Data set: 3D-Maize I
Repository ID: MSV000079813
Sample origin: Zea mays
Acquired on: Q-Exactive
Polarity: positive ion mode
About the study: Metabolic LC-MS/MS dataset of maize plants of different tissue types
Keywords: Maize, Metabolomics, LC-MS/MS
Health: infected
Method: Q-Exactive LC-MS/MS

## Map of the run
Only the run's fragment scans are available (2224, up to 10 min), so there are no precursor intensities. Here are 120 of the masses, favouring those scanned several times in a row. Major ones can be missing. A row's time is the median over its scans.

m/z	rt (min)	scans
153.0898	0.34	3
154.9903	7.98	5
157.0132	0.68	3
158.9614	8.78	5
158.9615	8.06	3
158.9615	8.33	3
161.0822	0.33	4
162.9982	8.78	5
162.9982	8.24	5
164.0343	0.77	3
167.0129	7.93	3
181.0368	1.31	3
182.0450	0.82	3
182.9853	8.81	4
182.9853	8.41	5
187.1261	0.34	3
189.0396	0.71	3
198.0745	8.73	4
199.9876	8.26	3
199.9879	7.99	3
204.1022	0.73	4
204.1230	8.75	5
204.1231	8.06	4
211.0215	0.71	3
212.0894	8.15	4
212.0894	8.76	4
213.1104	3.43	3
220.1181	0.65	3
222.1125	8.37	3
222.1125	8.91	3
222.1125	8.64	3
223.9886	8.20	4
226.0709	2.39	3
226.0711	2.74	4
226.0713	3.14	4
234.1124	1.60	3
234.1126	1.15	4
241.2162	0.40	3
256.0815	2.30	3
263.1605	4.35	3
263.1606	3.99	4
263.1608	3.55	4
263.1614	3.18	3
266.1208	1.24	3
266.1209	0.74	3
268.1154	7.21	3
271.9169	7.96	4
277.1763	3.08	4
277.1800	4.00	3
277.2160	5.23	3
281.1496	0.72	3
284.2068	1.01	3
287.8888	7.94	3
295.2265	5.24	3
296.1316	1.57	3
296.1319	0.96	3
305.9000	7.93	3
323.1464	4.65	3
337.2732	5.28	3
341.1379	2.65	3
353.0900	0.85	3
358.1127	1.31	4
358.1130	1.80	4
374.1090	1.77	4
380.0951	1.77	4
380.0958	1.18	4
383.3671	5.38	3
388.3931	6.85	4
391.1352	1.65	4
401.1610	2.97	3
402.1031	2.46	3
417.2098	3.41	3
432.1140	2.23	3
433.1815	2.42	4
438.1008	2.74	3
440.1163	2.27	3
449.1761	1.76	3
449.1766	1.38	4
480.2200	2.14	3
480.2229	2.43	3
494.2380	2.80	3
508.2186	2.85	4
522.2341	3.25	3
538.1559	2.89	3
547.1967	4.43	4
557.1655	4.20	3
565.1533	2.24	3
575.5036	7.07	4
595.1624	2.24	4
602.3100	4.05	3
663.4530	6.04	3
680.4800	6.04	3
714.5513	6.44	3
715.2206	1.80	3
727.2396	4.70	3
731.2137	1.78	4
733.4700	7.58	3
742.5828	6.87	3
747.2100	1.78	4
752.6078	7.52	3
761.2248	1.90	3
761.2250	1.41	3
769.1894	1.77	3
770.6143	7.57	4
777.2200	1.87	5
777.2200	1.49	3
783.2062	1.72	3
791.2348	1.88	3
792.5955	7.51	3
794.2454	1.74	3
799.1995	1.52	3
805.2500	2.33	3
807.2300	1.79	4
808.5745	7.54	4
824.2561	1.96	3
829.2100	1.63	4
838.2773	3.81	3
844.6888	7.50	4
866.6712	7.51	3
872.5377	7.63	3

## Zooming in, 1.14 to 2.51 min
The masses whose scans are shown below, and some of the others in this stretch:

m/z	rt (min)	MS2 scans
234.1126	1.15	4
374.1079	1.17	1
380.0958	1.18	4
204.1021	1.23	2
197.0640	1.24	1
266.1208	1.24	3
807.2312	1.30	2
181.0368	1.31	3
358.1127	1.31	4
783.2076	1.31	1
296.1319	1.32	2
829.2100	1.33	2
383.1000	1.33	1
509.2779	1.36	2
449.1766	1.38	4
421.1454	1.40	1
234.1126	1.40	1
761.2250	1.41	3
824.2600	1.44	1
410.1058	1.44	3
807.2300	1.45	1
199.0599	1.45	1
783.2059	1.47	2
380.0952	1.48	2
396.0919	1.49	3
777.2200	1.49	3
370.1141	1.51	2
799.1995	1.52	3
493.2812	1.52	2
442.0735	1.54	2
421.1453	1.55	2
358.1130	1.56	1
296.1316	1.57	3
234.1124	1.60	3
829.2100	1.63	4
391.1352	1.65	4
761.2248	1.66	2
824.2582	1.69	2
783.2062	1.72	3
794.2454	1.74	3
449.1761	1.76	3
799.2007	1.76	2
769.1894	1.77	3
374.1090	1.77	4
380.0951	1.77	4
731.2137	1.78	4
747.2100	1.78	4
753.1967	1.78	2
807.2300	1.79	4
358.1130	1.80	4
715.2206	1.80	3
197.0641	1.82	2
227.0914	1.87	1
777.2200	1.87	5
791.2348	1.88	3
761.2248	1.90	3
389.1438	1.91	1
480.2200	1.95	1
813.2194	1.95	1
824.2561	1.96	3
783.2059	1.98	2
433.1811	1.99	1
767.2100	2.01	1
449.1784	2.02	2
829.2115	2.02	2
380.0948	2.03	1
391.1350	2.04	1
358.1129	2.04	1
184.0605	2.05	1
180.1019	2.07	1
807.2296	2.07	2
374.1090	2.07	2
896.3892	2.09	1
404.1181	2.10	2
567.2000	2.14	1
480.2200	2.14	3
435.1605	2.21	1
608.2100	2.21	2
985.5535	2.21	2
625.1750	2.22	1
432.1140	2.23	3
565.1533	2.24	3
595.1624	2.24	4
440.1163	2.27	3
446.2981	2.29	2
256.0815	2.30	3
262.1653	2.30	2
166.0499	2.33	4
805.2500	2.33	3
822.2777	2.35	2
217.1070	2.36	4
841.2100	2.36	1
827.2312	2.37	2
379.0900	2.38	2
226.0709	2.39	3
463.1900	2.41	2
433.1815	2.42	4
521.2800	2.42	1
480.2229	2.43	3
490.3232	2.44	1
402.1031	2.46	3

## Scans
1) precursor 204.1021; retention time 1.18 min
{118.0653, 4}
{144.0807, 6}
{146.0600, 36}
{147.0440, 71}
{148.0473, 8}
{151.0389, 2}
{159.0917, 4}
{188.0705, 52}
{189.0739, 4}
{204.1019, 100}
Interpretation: Ion formula C12H14NO2+; adduct and structure open.
Peaks: 204.1019 C12H14NO2+ (precursor) | 188.0705 C11H10NO2+ | 147.0440 C9H7O2+ | 146.0600 C9H8NO+ | 144.0807 C10H10N+ | 118.0653 C8H8N+

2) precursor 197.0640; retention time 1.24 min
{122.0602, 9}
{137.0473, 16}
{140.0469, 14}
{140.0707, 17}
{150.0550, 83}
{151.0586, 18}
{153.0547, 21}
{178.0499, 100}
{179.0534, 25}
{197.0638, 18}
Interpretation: Tentatively 2-Hydroxy-7-methoxy-2H-1,4-benzoxazin-3(4H)-one, COc1ccc2c(c1)OC(O)C(=O)N2 (C9H9NO4, [M+H]+). What was isolated is the M+1 isotope of that ion.

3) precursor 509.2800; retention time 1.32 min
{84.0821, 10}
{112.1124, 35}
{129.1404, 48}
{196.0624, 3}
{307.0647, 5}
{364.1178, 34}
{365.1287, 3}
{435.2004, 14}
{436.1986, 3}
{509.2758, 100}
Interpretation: Small ions: 112.1124 C7H14N+. No formula scored well. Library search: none.

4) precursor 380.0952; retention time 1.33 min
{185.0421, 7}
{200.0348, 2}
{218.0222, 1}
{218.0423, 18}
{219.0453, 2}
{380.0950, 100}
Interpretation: Ion C15H19NNaO9+, likely [M+Na]+ of C15H19NO9; structure open. This scan alone may not settle the call.
Ranked candidates for C15H19NO9 [M+Na]+: HMBOA + O-Hex, COc1ccc2c(c1)OC(OC1OC(CO)C(O)C(O)C1O)C(=O)N2, p=0.09 | cyclo-dopa 5-O-glucoside, O=C(O)C1Cc2cc(OC3OC(CO)C(O)C(O)C3O)c(O)cc2N1, p=0.03 | O=C(C=Cc1ccc(O)c(O)c1)NOC1OC(CO)C(O)C(O)C1O (in silico), p=0.03 | other, p=0.85
Peaks: 380.0950 C15H19NNaO9+ (precursor) | 218.0423 C9H9NNaO4+ | 200.0348 C11H6NO3+ | 185.0421 C6H10NaO5+

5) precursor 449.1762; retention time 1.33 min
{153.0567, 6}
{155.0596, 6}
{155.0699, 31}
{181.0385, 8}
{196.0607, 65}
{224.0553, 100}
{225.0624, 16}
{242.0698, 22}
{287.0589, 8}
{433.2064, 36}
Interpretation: Ion C18H29N2O11+, likely [M+NH4]+ of C18H25NO11; structure open.
Peaks: 242.0698 C13H10N2O3+• | 224.0553 C10H10NO5+ | 196.0607 C9H10NO4+ | 155.0699 C8H11O3+

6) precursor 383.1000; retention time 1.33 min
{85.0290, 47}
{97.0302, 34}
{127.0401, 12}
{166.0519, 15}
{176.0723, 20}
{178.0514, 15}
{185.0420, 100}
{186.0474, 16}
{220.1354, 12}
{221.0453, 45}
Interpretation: Small ions: 127.0401 C6H7O3+, 85.0290 C4H5O2+. No formula scored well. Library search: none.

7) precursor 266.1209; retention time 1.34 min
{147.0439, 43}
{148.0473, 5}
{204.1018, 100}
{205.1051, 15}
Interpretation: Ion C14H20NO2S+, likely [M]+ of C14H20NO2S; structure open.
Ranked candidates for C14H20NO2S [M]+: C[S+](C)CCCNC(=O)C=Cc1ccc(O)cc1 (in silico), p=0.24 | other, p=0.76
Peaks: 204.1018 C12H14NO2+ | 147.0439 C9H7O2+

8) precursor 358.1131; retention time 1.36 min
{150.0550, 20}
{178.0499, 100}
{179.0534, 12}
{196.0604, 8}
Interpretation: Likely HMBOA + O-Hex, COc1ccc2c(c1)OC(OC1OC(CO)C(O)C(O)C1O)C(=O)N2 or a close isomer (C15H19NO9, [M+H]+).
Peaks: 196.0604 C9H10NO4+ | 178.0499 C9H8NO3+ | 150.0550 C8H8NO2+

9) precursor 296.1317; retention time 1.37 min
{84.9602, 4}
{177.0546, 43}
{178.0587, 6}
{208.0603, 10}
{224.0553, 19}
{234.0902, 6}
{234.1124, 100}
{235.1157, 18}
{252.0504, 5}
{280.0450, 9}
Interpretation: Tentative formulas, best first: C15H22NO3S+ 0.52. If right, neutral C15H21NO3S, [M+H]+. Under C15H22NO3S+: peaks explained: 234.1124 C13H16NO3+, 177.0546 C10H9O3+. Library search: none.

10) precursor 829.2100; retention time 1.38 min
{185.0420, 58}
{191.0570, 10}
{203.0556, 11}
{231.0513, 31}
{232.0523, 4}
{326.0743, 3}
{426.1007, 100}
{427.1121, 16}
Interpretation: Ion formula probably C32H42N2NaO22+. Likely class: Organooxygen compounds.
Peaks: 426.1007 C16H21NNaO11+ | 231.0513 C9H11O7+ | 203.0556 C8H11O6+ | 185.0420 C6H10NaO5+

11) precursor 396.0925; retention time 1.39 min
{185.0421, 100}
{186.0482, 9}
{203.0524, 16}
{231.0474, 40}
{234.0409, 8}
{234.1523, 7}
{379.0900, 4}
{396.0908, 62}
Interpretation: Likely DIMBOA + O-Hex, COc1ccc2c(c1)OC(OC1OC(CO)C(O)C(O)C1O)C(=O)N2O or a close isomer (C15H19NO10, [M+Na]+).
Peaks: 396.0908 C15H19NNaO10+ (precursor) | 234.0409 C11H8NO5+ | 231.0474 C7H12NaO7+ | 203.0524 C6H12NaO6+ | 185.0421 C6H10NaO5+

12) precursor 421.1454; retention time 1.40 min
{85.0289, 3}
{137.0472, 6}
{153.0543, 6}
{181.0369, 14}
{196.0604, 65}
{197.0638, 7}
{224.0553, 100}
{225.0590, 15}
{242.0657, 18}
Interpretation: Likely COc1ccc2c(c1OC)OC(OC1OC(CO)C(O)C(O)C1O)C(=O)N2O or a close isomer (C16H21NO11, [M+NH4]+). Likely class: Organooxygen compounds.
Peaks: 242.0657 C10H12NO6+ | 224.0553 C10H10NO5+ | 196.0604 C9H10NO4+ | 181.0369 C8H7NO4+• | 153.0543 C8H9O3+

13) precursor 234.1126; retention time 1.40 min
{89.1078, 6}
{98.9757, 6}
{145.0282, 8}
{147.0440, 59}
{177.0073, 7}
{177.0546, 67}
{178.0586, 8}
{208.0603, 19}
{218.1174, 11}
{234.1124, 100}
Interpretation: Ion formula probably C13H16NO3+. This scan alone may not settle the call.
Peaks: 234.1124 C13H16NO3+ (precursor) | 177.0546 C10H9O3+ | 147.0440 C9H7O2+ | 145.0282 C9H5O2+

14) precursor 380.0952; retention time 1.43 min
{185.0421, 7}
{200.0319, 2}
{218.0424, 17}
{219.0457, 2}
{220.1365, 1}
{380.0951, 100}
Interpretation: Likely HMBOA + O-Hex, COc1ccc2c(c1)OC(OC1OC(CO)C(O)C(O)C1O)C(=O)N2 or a close isomer (C15H19NO9, [M+Na]+).
Peaks: 380.0951 C15H19NNaO9+ (precursor) | 218.0424 C9H9NNaO4+ | 200.0319 C9H7NNaO3+ | 185.0421 C6H10NaO5+

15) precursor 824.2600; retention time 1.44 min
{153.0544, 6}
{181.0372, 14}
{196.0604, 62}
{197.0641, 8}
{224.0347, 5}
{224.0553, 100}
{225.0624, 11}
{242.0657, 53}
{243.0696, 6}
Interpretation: Ion formula probably C32H46N3O22+. This ion alone may not settle the call.
Peaks: 242.0657 C10H12NO6+ | 224.0553 C10H10NO5+ | 196.0604 C9H10NO4+ | 181.0372 C8H7NO4+• | 153.0544 C8H9O3+

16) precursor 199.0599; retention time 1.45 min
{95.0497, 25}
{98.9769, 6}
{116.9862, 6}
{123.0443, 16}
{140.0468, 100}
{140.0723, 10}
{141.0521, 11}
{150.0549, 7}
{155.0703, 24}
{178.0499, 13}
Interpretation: Tentatively Syringic acid, COc1cc(C(=O)O)cc(OC)c1O or a related isomer (C9H10O5, [M+H]+). Likely class: Benzene and substituted derivatives.
Ranked candidates for C9H10O5 [M+H]+: Syringic acid, COc1cc(C(=O)O)cc(OC)c1O, p=0.40 | 3-Hydroxy-4,5-dimethoxybenzoic acid, COc1cc(C(=O)O)cc(O)c1OC, p=0.18 | other, p=0.42
Peaks: 155.0703 C8H11O3+ | 140.0468 C7H8O3+• | 123.0443 C7H7O2+ | 95.0497 C6H7O+

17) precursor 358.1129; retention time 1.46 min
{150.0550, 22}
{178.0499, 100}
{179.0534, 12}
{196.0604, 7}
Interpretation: Likely HMBOA + O-Hex, COc1ccc2c(c1)OC(OC1OC(CO)C(O)C(O)C1O)C(=O)N2 or a close isomer (C15H19NO9, [M+H]+).
Peaks: 196.0604 C9H10NO4+ | 178.0499 C9H8NO3+ | 150.0550 C8H8NO2+

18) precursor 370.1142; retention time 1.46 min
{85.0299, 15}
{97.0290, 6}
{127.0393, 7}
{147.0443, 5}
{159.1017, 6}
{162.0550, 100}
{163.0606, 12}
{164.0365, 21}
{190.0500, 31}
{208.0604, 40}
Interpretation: Ion C16H20NO9+, likely [M+H]+ of C16H19NO9; structure open. This scan alone may not settle the call.
Ranked candidates for C16H19NO9 [M+H]+: 7-hydroxy-2-oxindole-3-acetic acid beta-glucoside, O=C(O)CC1C(=O)Nc2c(OC3OC(CO)C(O)C(O)C3O)cccc21, p=0.12 | other, p=0.88
Peaks: 208.0604 C10H10NO4+ | 190.0500 C10H8NO3+ | 162.0550 C9H8NO2+ | 159.1017 C8H15O3+ | 147.0443 C9H7O2+ | 127.0393 C6H7O3+ | 97.0290 C5H5O2+

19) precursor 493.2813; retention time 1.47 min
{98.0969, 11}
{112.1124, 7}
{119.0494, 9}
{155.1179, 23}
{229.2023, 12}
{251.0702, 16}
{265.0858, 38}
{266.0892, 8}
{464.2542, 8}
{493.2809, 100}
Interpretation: Tentatively O=C1C2c3cc(ccc3OC2c2ccc(O)cc2)C2CC(O)=NCCCN1CCCCNCCCN2 or a related isomer (C28H36N4O4, [M+H]+). Likely class: 2-arylbenzofuran flavonoids.
Ranked candidates for C28H36N4O4 [M+H]+: O=C1C2c3cc(ccc3OC2c2ccc(O)cc2)C2CC(O)=NCCCN1CCCCNCCCN2, p=0.35 | O=C1CC2NCCCNCCCCN(CCCN1)C(=O)C=Cc1ccc(O)c(c1)Oc1ccc2cc1, p=0.12 | O=C1CC2NCCCNCCCCN(CCCN1)C(=O)C1c3c(cccc32)OC1c1ccc(O)cc1, p=0.11 | O=C1CC2NCCCCNCCCN(CCCN1)C(=O)C1c3cc2ccc3OC1c1ccc(O)cc1, p=0.06 | other, p=0.36
Peaks: 493.2809 C28H37N4O4+ (precursor) | 464.2542 C27H34N3O4+ | 265.0858 C17H13O3+ | 251.0702 C16H11O3+ | 229.2023 C11H25N4O+ | 155.1179 C8H15N2O+ | 119.0494 C8H7O+ | 112.1124 C7H14N+ | 98.0969 C6H12N+

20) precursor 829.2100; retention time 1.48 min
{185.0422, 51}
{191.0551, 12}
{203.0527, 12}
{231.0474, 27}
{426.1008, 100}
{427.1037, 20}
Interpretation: Ion formula probably C32H42N2NaO22+. Likely class: Organooxygen compounds.
Peaks: 426.1008 C16H21NNaO11+ | 203.0527 C6H12NaO6+ | 191.0551 C7H11O6+ | 185.0422 C6H10NaO5+

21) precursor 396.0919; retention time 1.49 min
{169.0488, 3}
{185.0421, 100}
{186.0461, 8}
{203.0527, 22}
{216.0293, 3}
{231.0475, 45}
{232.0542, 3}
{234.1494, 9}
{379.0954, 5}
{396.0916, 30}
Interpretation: Likely DIMBOA + O-Hex, COc1ccc2c(c1)OC(OC1OC(CO)C(O)C(O)C1O)C(=O)N2O or a close isomer (C15H19NO10, [M+Na]+).
Peaks: 396.0916 C15H19NNaO10+ (precursor) | 231.0475 C7H12NaO7+ | 203.0527 C6H12NaO6+ | 185.0421 C6H10NaO5+

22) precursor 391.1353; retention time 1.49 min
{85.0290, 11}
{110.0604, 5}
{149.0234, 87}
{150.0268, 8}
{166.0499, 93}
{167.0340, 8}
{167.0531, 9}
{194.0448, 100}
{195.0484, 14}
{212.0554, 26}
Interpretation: Likely DIMBOA + O-Hex, COc1ccc2c(c1)OC(OC1OC(CO)C(O)C(O)C1O)C(=O)N2O or a close isomer (C15H19NO10, [M+NH4]+). Likely class: Organooxygen compounds.
Peaks: 212.0554 C9H10NO5+ | 194.0448 C9H8NO4+ | 167.0340 C8H7O4+ | 166.0499 C8H8NO3+ | 149.0234 C8H5O3+ | 110.0604 C6H8NO+ | 85.0290 C4H5O2+

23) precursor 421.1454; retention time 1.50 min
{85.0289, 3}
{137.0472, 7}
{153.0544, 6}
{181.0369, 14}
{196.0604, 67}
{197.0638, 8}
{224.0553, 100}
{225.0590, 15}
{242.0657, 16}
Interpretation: Likely COc1ccc2c(c1OC)OC(OC1OC(CO)C(O)C(O)C1O)C(=O)N2O or a close isomer (C16H21NO11, [M+NH4]+). Likely class: Organooxygen compounds.
Peaks: 242.0657 C10H12NO6+ | 224.0553 C10H10NO5+ | 196.0604 C9H10NO4+ | 181.0369 C8H7NO4+• | 153.0544 C8H9O3+

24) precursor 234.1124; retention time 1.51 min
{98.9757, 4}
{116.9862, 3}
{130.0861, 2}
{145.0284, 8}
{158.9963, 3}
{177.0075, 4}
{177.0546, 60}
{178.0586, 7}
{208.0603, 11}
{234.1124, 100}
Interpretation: Ion formula C13H16NO3+; adduct and structure open.
Peaks: 234.1124 C13H16NO3+ (precursor) | 177.0546 C10H9O3+ | 145.0284 C9H5O2+

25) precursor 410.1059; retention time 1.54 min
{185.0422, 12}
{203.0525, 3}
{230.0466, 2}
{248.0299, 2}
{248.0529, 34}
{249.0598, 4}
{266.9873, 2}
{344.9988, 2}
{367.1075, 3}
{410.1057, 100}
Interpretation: Ion formula C16H21NNaO10+; adduct and structure open. Possibly formed in the source.
Peaks: 410.1057 C16H21NNaO10+ (precursor) | 249.0598 C7H14NaO8+ | 248.0529 C10H11NNaO5+ | 203.0525 C6H12NaO6+ | 185.0422 C6H10NaO5+

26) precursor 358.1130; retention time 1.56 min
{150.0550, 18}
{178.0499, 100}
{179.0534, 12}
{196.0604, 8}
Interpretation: Comes out with scan 14, and the two masses fit one molecule, C15H19NO9, as [M+Na]+ there and [M+H]+ here. Likely HMBOA + O-Hex, COc1ccc2c(c1)OC(OC1OC(CO)C(O)C(O)C1O)C(=O)N2 or a close isomer (C15H19NO9, [M+H]+).
Peaks: 196.0604 C9H10NO4+ | 178.0499 C9H8NO3+ | 150.0550 C8H8NO2+

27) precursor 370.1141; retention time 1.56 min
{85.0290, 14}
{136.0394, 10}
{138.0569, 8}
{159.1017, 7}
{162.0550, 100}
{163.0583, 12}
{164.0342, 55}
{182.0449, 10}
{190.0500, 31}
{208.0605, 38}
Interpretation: Ion C16H20NO9+, likely [M+H]+ of C16H19NO9; structure open. This scan alone may not settle the call.
Ranked candidates for C16H19NO9 [M+H]+: 7-hydroxy-2-oxindole-3-acetic acid beta-glucoside, O=C(O)CC1C(=O)Nc2c(OC3OC(CO)C(O)C(O)C3O)cccc21, p=0.12 | other, p=0.88
Peaks: 208.0605 C10H10NO4+ | 190.0500 C10H8NO3+ | 182.0449 C8H8NO4+ | 164.0342 C8H6NO3+ | 162.0550 C9H8NO2+ | 159.1017 C8H15O3+ | 136.0394 C7H6NO2+ | 85.0290 C4H5O2+

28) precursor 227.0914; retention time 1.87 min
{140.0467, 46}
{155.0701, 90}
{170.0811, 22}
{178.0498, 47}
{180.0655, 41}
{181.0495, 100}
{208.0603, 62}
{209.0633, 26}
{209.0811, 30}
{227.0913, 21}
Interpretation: Ion C11H15O5+, likely [M+H]+ of C11H14O5; structure open.
Ranked candidates for C11H14O5 [M+H]+: COc1cc(C(=O)CCO)cc(OC)c1O, p=0.18 | other, p=0.82
Peaks: 227.0913 C11H15O5+ (precursor) | 209.0811 C11H13O4+ | 181.0495 C9H9O4+ | 155.0701 C8H11O3+ | 140.0467 C7H8O3+•

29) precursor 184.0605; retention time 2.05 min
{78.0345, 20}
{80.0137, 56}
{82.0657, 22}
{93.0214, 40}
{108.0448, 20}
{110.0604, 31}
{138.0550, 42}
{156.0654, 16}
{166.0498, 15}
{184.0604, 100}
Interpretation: Ion C8H10NO4+, likely [M+H]+ of C8H9NO4; structure open. Likely class: Pyridines and derivatives.
Ranked candidates for C8H9NO4 [M+H]+: 3,6-dimethoxypyridine-2-carboxylic acid, COc1ccc(OC)c(C(=O)O)n1, p=0.11 | other, p=0.89
Peaks: 184.0604 C8H10NO4+ (precursor) | 166.0498 C8H8NO3+ | 156.0654 C7H10NO3+ | 138.0550 C7H8NO2+ | 110.0604 C6H8NO+ | 108.0448 C6H6NO+ | 93.0214 C5H3NO+• | 82.0657 C5H8N+ | 80.0137 C4H2NO+ | 78.0345 C5H4N+

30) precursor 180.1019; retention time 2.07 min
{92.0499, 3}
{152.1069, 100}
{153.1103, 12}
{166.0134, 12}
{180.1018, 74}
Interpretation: Tentatively fusaric acid, CCCCc1ccc(C(=O)O)nc1 (C10H13NO2, [M+H]+). Likely class: Pyridines and derivatives.
Ranked candidates for C10H13NO2 [M+H]+: fusaric acid, CCCCc1ccc(C(=O)O)nc1, p=0.66 | 4-methyl-5-propan-2-ylpyridine-2-carboxylic acid, Cc1cc(C(=O)O)ncc1C(C)C, p=0.09 | other, p=0.25
Peaks: 180.1018 C10H14NO2+ (precursor) | 152.1069 C9H14NO+

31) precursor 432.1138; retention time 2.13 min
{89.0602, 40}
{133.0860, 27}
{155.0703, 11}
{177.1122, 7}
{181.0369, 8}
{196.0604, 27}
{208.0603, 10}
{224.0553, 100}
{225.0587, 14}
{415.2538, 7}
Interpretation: Ion formula C17H22NO12+; adduct and structure open. Likely class: Organooxygen compounds.
Peaks: 224.0553 C10H10NO5+ | 208.0603 C10H10NO4+ | 196.0604 C9H10NO4+ | 177.1122 C8H17O4+ | 155.0703 C8H11O3+ | 133.0860 C6H13O3+ | 89.0602 C4H9O2+

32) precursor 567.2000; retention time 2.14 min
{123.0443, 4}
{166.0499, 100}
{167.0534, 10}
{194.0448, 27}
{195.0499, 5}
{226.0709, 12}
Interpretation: Ion C22H35N2O15+, likely [M+NH4]+ of C22H31NO15; structure open. Likely class: Benzoxazines.
Ranked candidates for C22H31NO15 [M+NH4]+: COc1ccc2c(c1)OC(OC1OC(CO)C(O)C(OC3OC(CO)C(O)C(O)C3O)C1O)C(=O)N2OC (in silico), p=0.07 | COc1ccc2c(c1)OC(OC1OC(COC3OC(CO)C(O)C(O)C3O)C(O)C(O)C1O)C(=O)N2OC (in silico), p=0.05 | COc1ccc2c(c1)OC(OC1OC(CO)C(OC3OC(CO)C(O)C(O)C3O)C(O)C1O)C(=O)N2OC (in silico), p=0.04 | other, p=0.84
Peaks: 226.0709 C10H12NO5+ | 194.0448 C9H8NO4+ | 166.0499 C8H8NO3+

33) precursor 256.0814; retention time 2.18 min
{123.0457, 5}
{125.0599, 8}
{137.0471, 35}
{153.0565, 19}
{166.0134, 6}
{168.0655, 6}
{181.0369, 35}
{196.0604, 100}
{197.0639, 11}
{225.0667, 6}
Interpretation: Ion C11H14NO6+, likely [M+H]+ of C11H13NO6; structure open.
Peaks: 196.0604 C9H10NO4+ | 181.0369 C8H7NO4+• | 168.0655 C8H10NO3+ | 166.0134 C7H4NO4+ | 137.0471 C7H7NO2+• | 125.0599 C7H9O2+

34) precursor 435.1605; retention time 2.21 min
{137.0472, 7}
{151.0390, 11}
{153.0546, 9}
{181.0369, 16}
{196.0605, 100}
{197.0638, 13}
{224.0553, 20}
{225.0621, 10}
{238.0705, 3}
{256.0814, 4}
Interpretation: Ion C17H27N2O11+, likely [M+NH4]+ of C17H23NO11; structure open.
Ranked candidates for C17H23NO11 [M+NH4]+: HDM2BOA-glucoside, COc1ccc2c(c1OC)OC(OC1OC(CO)C(O)C(O)C1O)C(=O)N2OC, p=0.48 | other, p=0.52
Peaks: 225.0621 C7H13O8+ | 224.0553 C10H10NO5+ | 196.0605 C9H10NO4+ | 181.0369 C8H7NO4+• | 153.0546 C8H9O3+ | 151.0390 C8H7O3+

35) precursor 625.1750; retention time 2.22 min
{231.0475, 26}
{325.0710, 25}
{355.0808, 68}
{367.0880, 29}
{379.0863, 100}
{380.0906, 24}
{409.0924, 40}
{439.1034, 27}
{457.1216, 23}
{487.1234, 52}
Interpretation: Ion formula C28H33O16+; adduct and structure open.
Peaks: 487.1234 C24H23O11+ | 457.1216 C16H25O15+ | 379.0863 C14H19O12+ | 367.0880 C13H19O12+ | 355.0808 C19H15O7+ | 325.0710 C18H13O6+

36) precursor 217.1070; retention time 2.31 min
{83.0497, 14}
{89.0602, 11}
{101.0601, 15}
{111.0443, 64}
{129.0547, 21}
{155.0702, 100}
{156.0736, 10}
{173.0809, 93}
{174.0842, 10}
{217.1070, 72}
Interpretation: Ion formula C10H17O5+; adduct and structure open.
Peaks: 217.1070 C10H17O5+ (precursor) | 173.0809 C8H13O4+ | 155.0702 C8H11O3+ | 129.0547 C6H9O3+ | 111.0443 C6H7O2+ | 101.0601 C5H9O2+ | 89.0602 C4H9O2+ | 83.0497 C5H7O+

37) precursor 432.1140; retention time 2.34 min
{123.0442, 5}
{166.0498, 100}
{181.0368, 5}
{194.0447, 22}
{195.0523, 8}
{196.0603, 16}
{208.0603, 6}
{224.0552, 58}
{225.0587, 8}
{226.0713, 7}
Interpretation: Ion formula probably C17H22NO12+.
Peaks: 226.0713 C10H12NO5+ | 224.0552 C10H10NO5+ | 208.0603 C10H10NO4+ | 196.0603 C9H10NO4+ | 194.0447 C9H8NO4+ | 166.0498 C8H8NO3+ | 123.0442 C7H7O2+

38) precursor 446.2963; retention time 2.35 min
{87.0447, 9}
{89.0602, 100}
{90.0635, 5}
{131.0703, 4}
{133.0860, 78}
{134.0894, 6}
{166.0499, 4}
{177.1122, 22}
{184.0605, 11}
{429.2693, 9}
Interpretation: Ion C19H44NO10+, likely [M+NH4]+ of C19H40O10; structure open. Likely class: Organooxygen compounds.
Ranked candidates for C19H40O10 [M+NH4]+: CC(O)COCCOCCOCCOCCOCCOCCOCCOCCO, p=0.27 | CC(CO)OCCOCCOCCOCCOCCOCCOCCOCCO (in silico), p=0.09 | nonaethylene glycol monomethyl ether, COCCOCCOCCOCCOCCOCCOCCOCCOCCO, p=0.07 | OCCCOCCOCCOCCOCCOCCOCCOCCOCCO (in silico), p=0.04 | other, p=0.53
Peaks: 429.2693 C19H41O10+ | 184.0605 C8H10NO4+ | 177.1122 C8H17O4+ | 133.0860 C6H13O3+ | 131.0703 C6H11O3+ | 89.0602 C4H9O2+ | 87.0447 C4H7O2+

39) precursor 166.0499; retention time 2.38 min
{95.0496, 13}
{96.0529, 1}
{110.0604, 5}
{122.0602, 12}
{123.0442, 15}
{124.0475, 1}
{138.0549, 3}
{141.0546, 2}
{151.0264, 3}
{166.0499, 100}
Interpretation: Formula C8H7NO3, ion [M+H]+. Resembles Coixol (COc1ccc2[nH]c(=O)oc2c1) but not peak for peak; possibly an isomer. Compound class: Benzoxazoles.
Peaks: 166.0499 C8H8NO3+ (precursor) | 151.0264 C7H5NO3+• | 138.0549 C7H8NO2+ | 123.0442 C7H7O2+ | 122.0602 C7H8NO+ | 110.0604 C6H8NO+ | 95.0496 C6H7O+

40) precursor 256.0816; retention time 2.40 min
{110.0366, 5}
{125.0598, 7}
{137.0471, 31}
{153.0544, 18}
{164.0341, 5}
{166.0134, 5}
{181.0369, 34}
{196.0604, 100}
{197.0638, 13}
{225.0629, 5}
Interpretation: Ion C11H14NO6+, likely [M+H]+ of C11H13NO6; structure open.
Peaks: 196.0604 C9H10NO4+ | 181.0369 C8H7NO4+• | 166.0134 C7H4NO4+ | 164.0341 C8H6NO3+ | 153.0544 C8H9O3+ | 137.0471 C7H7NO2+• | 125.0598 C7H9O2+

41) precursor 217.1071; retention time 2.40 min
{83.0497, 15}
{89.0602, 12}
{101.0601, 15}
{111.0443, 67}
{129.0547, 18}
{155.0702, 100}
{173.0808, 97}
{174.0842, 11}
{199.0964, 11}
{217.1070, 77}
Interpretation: Ion formula C10H17O5+; adduct and structure open.
Peaks: 217.1070 C10H17O5+ (precursor) | 199.0964 C10H15O4+ | 173.0808 C8H13O4+ | 155.0702 C8H11O3+ | 129.0547 C6H9O3+ | 111.0443 C6H7O2+ | 101.0601 C5H9O2+ | 89.0602 C4H9O2+ | 83.0497 C5H7O+

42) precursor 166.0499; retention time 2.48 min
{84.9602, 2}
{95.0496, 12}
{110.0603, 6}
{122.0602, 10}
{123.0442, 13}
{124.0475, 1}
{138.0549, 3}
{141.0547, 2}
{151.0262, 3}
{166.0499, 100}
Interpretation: C8H7NO3, [M+H]+: Coixol or an isomer (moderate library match). [nH]1c(=O)oc2cc(OC)ccc12. Belongs to Organoheterocyclic compounds / Benzoxazoles.
Peaks: 166.0499 C8H8NO3+ (precursor) | 151.0262 C7H5NO3+• | 138.0549 C7H8NO2+ | 123.0442 C7H7O2+ | 122.0602 C7H8NO+ | 110.0603 C6H8NO+ | 95.0496 C6H7O+

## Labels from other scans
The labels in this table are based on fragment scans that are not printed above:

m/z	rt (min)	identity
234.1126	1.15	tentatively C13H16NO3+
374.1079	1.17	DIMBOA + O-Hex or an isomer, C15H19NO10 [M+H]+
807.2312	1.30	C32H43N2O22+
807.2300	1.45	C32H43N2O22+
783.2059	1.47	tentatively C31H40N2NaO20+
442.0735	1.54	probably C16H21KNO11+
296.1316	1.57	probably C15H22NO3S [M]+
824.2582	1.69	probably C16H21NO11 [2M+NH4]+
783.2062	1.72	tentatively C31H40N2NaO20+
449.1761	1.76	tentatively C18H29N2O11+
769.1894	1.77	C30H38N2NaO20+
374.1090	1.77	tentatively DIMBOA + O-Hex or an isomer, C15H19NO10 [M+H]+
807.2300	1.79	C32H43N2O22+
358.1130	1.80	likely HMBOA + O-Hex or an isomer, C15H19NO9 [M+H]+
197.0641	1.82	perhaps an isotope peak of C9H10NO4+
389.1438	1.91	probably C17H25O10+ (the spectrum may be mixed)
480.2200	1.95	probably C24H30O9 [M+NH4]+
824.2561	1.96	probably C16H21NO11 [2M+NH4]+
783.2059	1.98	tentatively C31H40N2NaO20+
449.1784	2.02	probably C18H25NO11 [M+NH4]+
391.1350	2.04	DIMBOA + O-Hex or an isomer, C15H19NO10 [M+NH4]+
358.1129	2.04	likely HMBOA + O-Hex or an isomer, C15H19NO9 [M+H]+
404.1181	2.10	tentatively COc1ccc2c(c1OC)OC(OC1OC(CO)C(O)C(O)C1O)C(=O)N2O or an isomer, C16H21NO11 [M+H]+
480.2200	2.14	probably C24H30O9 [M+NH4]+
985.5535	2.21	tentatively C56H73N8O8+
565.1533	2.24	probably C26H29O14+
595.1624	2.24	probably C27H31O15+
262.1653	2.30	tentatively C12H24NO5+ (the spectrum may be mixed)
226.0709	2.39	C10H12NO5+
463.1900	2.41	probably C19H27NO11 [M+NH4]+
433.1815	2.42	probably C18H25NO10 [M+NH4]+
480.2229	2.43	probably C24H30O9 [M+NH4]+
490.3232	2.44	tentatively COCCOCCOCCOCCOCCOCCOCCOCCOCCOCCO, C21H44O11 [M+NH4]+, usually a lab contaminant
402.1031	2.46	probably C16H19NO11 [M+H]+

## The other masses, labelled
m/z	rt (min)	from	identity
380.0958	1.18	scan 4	probably C15H19NO9 [M+Na]+
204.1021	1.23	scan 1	C12H14NO2+
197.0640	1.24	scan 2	perhaps an isotope peak of C9H10NO4+
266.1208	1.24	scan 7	probably C14H20NO2S [M]+
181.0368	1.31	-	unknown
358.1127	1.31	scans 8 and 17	likely HMBOA + O-Hex or an isomer, C15H19NO9 [M+H]+
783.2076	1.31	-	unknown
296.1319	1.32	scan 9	unknown
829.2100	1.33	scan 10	tentatively C32H42N2NaO22+
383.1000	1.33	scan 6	unknown
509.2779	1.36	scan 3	unknown
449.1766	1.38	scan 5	probably C18H25NO11 [M+NH4]+
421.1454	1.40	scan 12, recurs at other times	likely COc1ccc2c(c1OC)OC(OC1OC(CO)C(O)C(O)C1O)C(=O)N2O or an isomer, C16H21NO11 [M+NH4]+ (perhaps background, or a peak's tail)
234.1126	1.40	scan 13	tentatively C13H16NO3+
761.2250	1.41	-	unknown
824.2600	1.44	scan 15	tentatively C32H46N3O22+
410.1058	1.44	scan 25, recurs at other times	C16H21NNaO10+ (perhaps background, or a peak's tail)
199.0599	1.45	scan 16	tentatively Syringic acid or an isomer, C9H10O5 [M+H]+
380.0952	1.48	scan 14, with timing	probably [M+Na]+ of the molecule that gives 358.1130 (likely HMBOA + O-Hex or an isomer)
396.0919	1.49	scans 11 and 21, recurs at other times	likely DIMBOA + O-Hex or an isomer, C15H19NO10 [M+Na]+ (perhaps background, or a peak's tail)
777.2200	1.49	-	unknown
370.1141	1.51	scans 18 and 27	probably C16H19NO9 [M+H]+
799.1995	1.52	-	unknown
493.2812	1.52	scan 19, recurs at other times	tentatively O=C1C2c3cc(ccc3OC2c2ccc(O)cc2)C2CC(O)=NCCCN1CCCCNCCCN2 or an isomer, C28H36N4O4 [M+H]+ (perhaps background, or a peak's tail)
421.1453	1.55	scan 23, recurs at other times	likely COc1ccc2c(c1OC)OC(OC1OC(CO)C(O)C(O)C1O)C(=O)N2O or an isomer, C16H21NO11 [M+NH4]+ (perhaps background, or a peak's tail)
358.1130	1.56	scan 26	likely HMBOA + O-Hex or an isomer, C15H19NO9 [M+H]+
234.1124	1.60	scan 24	C13H16NO3+
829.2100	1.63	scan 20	tentatively C32H42N2NaO22+
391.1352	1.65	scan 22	likely DIMBOA + O-Hex or an isomer, C15H19NO10 [M+NH4]+
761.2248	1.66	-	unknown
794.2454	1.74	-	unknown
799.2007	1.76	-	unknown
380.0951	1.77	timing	probably [M+Na]+ of the molecule that gives 358.1130 (likely HMBOA + O-Hex or an isomer)
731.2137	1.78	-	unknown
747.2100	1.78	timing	probably [2M+H]+ of the molecule that gives 374.1090 (tentatively DIMBOA + O-Hex or an isomer)
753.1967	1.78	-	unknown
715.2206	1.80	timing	probably [2M+H]+ of the molecule that gives 358.1130 (likely HMBOA + O-Hex or an isomer)
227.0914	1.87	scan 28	probably C11H14O5 [M+H]+
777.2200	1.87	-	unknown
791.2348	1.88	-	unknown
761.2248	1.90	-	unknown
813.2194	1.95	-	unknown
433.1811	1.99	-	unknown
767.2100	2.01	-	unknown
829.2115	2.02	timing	probably [2M+Na]+ of the molecule that gives 404.1181 (C16H21NO11)
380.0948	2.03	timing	probably [M+Na]+ of the molecule that gives 358.1129 (likely HMBOA + O-Hex or an isomer)
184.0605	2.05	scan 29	probably C8H9NO4 [M+H]+
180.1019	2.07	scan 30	tentatively fusaric acid, C10H13NO2 [M+H]+
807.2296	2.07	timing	probably [2M+H]+ of the molecule that gives 404.1181 (C16H21NO11)
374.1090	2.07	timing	probably [M+H]+ of the molecule that gives 391.1350 (DIMBOA + O-Hex or an isomer)
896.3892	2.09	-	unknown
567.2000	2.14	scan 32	probably C22H31NO15 [M+NH4]+
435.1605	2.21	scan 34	probably C17H23NO11 [M+NH4]+
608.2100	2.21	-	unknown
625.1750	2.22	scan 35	C28H33O16+
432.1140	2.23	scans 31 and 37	C17H22NO12+
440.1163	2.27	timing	probably [M+Na]+ of the molecule that gives 435.1605 (C17H23NO11)
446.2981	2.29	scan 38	probably C19H40O10 [M+NH4]+, in a PEG-type series, so probably a contaminant
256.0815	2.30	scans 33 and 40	probably C11H13NO6 [M+H]+
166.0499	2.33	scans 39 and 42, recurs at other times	tentatively Coixol or an isomer, C8H7NO3 [M+H]+ (perhaps background, or a peak's tail)
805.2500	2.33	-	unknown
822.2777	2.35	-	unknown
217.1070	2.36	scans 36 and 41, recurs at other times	C10H17O5+ (perhaps background, or a peak's tail)
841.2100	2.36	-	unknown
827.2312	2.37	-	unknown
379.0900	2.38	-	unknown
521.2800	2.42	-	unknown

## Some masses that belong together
- At 1.56 min, 2 masses probably come from one molecule, likely HMBOA + O-Hex or an isomer (C15H19NO9): 358.1130 [M+H]+ and 380.0952 [M+Na]+.
- At 1.77 min, 2 masses probably come from one molecule, tentatively DIMBOA + O-Hex or an isomer (C15H19NO10): 374.1090 [M+H]+ and 747.2100 [2M+H]+.
- At 1.80 min, 3 masses probably come from one molecule, likely HMBOA + O-Hex or an isomer (C15H19NO9): 358.1130 [M+H]+, 380.0951 [M+Na]+ and 715.2206 [2M+H]+.
- At 2.04 min, 2 masses probably come from one molecule, DIMBOA + O-Hex or an isomer (C15H19NO10): 391.1350 [M+NH4]+ and 374.1090 [M+H]+.
- At 2.04 min, 2 masses probably come from one molecule, likely HMBOA + O-Hex or an isomer (C15H19NO9): 358.1129 [M+H]+ and 380.0948 [M+Na]+.
- At 2.10 min, 3 masses probably come from one molecule, tentatively COc1ccc2c(c1OC)OC(OC1OC(CO)C(O)C(O)C1O)C(=O)N2O or an isomer (C16H21NO11): 404.1181 [M+H]+, 807.2296 [2M+H]+ and 829.2115 [2M+Na]+.
- At 2.21 min, 2 masses probably come from one molecule, C17H23NO11: 435.1605 [M+NH4]+ and 440.1163 [M+Na]+.